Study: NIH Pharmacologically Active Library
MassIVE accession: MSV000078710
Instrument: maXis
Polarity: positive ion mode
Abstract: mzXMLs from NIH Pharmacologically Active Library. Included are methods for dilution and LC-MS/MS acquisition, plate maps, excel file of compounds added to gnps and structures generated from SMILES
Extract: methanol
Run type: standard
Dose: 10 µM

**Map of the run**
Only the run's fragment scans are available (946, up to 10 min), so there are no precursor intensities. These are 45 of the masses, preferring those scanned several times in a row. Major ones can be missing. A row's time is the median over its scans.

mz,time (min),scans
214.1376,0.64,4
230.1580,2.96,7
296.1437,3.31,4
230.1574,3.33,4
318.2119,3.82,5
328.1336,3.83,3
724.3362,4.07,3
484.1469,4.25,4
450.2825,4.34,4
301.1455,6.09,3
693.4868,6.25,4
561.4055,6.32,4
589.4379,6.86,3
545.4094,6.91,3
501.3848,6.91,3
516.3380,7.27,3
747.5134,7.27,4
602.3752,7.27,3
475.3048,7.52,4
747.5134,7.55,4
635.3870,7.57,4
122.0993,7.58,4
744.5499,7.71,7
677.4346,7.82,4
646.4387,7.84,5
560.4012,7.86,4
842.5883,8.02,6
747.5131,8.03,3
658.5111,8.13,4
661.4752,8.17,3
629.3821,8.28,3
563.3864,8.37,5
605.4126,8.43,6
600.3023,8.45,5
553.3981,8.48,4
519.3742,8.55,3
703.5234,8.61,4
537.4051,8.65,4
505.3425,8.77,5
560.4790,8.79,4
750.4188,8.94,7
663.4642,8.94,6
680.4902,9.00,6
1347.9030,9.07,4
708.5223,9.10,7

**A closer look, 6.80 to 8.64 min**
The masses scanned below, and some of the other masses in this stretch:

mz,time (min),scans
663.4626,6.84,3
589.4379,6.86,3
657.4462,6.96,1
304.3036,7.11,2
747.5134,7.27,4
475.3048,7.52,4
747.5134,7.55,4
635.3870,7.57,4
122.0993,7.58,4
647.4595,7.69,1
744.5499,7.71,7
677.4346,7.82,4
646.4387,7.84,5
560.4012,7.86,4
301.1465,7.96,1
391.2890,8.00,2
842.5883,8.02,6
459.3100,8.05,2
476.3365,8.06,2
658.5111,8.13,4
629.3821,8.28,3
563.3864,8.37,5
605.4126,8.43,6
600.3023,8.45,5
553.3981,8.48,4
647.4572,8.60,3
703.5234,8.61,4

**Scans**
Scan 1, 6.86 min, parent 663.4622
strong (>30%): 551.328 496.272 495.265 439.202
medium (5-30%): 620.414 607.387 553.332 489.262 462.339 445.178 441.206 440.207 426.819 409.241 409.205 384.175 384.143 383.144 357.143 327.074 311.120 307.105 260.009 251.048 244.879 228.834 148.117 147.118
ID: Tentatively Tris(2,4-di-tert-butylphenyl)phosphate, CC(C)(C)c1ccc(OP(=O)(Oc2ccc(C(C)(C)C)cc2C(C)(C)C)Oc2ccc(C(C)(C)C)cc2C(C)(C)C)c(C(C)(C)C)c1 (C42H63O4P, [M+H]+). A better scan would help confirm this.
Assigned peaks:
307.105 C16H20O4P+
327.074 C18H16O4P+
439.202 C26H32O4P+
495.265 C30H40O4P+
551.328 C34H48O4P+
607.387 C38H56O4P+
Ranked candidates for C42H63O4P [M+H]+:
Tris(2,4-di-tert-butylphenyl)phosphate, CC(C)(C)c1ccc(OP(=O)(Oc2ccc(C(C)(C)C)cc2C(C)(C)C)Oc2ccc(C(C)(C)C)cc2C(C)(C)C)c(C(C)(C)C)c1 (69%)
tris(3,5-ditert-butylphenyl) phosphate, CC(C)(C)c1cc(OP(=O)(Oc2cc(C(C)(C)C)cc(C(C)(C)C)c2)Oc2cc(C(C)(C)C)cc(C(C)(C)C)c2)cc(C(C)(C)C)c1 (3%)
something else (28%)

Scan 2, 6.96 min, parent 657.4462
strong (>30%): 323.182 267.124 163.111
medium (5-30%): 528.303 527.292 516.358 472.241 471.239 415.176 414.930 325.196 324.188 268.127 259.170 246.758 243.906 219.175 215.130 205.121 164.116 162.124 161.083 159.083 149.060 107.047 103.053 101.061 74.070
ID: Tentatively CC(C)(C)c1cc(CCC(=O)OCC(CO)(CO)COC(=O)CCc2cc(C(C)(C)C)c(O)c(C(C)(C)C)c2)cc(C(C)(C)C)c1O (C39H60O8, [M+H]+). Class: Benzene and substituted derivatives.
Assigned peaks:
101.061 C5H9O2+
103.053 C8H7+
149.060 C9H9O2+
163.111 C11H15O+
205.121 C13H17O2+
219.175 C15H23O+
259.170 C17H23O2+
267.124 C14H19O5+
323.182 C18H27O5+
415.176 C23H27O7+
471.239 C27H35O7+
Ranked candidates for C39H60O8 [M+H]+:
CC(C)(C)c1cc(CCC(=O)OCC(CO)(CO)COC(=O)CCc2cc(C(C)(C)C)c(O)c(C(C)(C)C)c2)cc(C(C)(C)C)c1O (60%)
CC(C)(C)c1cc(CCC(=O)OCC(C)(COC(=O)CCc2cc(C(C)(C)C)c(O)c(C(C)(C)C)c2)C(O)O)cc(C(C)(C)C)c1O (7%)
something else (33%)

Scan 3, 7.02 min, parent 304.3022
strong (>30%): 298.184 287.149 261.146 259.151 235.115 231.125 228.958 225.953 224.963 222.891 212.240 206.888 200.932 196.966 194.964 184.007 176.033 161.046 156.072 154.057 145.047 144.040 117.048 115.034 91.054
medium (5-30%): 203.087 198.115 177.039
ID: Tentative composition C21H38N+. A better scan would help confirm this. Much of the strong signal is not assigned to this ion.

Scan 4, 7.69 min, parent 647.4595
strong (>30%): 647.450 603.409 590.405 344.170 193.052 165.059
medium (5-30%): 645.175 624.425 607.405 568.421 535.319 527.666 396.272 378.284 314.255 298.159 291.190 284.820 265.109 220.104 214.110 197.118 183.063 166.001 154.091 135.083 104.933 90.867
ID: Ion formula C42H64O3P+; adduct and structure open. A better scan would help confirm this. Much of the strong signal is not assigned to this ion.

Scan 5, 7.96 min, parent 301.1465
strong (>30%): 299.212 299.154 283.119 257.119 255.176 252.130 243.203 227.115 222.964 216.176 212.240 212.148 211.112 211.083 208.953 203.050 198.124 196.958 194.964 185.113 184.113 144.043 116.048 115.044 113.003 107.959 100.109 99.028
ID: Tentative composition C18H21O4+. May be an in-source fragment. Much of the strong signal is not assigned to this ion.

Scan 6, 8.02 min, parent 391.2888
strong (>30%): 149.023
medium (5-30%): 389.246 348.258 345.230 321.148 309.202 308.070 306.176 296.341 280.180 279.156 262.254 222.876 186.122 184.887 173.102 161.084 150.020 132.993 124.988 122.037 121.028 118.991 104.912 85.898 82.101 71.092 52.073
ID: Tentative composition C24H39O4+. A better scan would help confirm this. Much of the strong signal is not assigned to this ion.

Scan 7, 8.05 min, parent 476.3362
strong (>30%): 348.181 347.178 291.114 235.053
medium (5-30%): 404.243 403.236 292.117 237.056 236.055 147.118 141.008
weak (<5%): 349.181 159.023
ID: Likely formula C28H43O3P ([M+NH4]+, ion C28H47NO3P+).
Assigned peaks:
291.114 C16H20O3P+
347.178 C20H28O3P+
403.236 C24H36O3P+
Ranked candidates for C28H43O3P [M+NH4]+:
bis(2,4-ditert-butylphenyl) hydrogen phosphite, CC(C)(C)c1ccc(OP(O)Oc2ccc(C(C)(C)C)cc2C(C)(C)C)c(C(C)(C)C)c1 (41%)
something else (59%)

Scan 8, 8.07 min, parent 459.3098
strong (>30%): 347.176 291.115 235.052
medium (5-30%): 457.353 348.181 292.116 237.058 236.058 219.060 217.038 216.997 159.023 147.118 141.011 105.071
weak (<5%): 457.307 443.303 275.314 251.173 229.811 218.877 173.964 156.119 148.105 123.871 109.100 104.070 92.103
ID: Comes out with scan 7, and together they fit one molecule, C28H43O3P, as [M+NH4]+ there and [M+H]+ here. So this ion is probably C28H44O3P+.
Assigned peaks:
105.071 C8H9+
109.100 C8H13+
291.115 C16H20O3P+
347.176 C20H28O3P+

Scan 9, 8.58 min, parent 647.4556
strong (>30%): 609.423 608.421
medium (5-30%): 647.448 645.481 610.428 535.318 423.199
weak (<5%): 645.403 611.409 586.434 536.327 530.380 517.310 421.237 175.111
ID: Tentative composition C42H64O3P+. A better scan would help confirm this. Much of the strong signal is not assigned to this ion.

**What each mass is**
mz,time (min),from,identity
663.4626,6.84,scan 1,"tentatively Tris(2,4-di-tert-butylphenyl)phosphate, C42H63O4P [M+H]+, usually a lab contaminant"
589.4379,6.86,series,"probably an ethoxylated polymer, one of a series with steps of C2H4O"
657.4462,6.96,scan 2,"tentatively CC(C)(C)c1cc(CCC(=O)OCC(CO)(CO)COC(=O)CCc2cc(C(C)(C)C)c(O)c(C(C)(C)C)c2)cc(C(C)(C)C)c1O, C39H60O8 [M+H]+, usually a lab contaminant"
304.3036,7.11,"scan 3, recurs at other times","tentatively C21H38N+ (the spectrum may be mixed) (perhaps background, or a peak's tail)"
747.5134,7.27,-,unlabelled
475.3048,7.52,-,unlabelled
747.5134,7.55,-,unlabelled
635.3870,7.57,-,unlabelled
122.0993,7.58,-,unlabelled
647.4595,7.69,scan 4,probably C42H64O3P+ (the spectrum may be mixed)
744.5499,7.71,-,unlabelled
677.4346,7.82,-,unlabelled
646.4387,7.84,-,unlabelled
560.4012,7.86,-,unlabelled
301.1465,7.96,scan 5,tentatively C18H21O4+ (the spectrum may be mixed)
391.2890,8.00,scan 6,tentatively C24H39O4+ (the spectrum may be mixed)
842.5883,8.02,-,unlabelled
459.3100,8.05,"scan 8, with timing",probably [M+H]+ of the molecule that gives 476.3365 (C28H43O3P)
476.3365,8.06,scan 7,probably C28H43O3P [M+NH4]+
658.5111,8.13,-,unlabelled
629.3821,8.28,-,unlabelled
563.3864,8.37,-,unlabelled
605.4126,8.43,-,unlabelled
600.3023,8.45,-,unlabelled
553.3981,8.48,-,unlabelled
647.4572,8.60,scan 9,tentatively C42H64O3P+ (the spectrum may be mixed)
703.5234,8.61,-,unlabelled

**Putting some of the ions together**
- At 8.06 min, 2 masses probably come from one molecule, C28H43O3P: 476.3365 [M+NH4]+ and 459.3100 [M+H]+.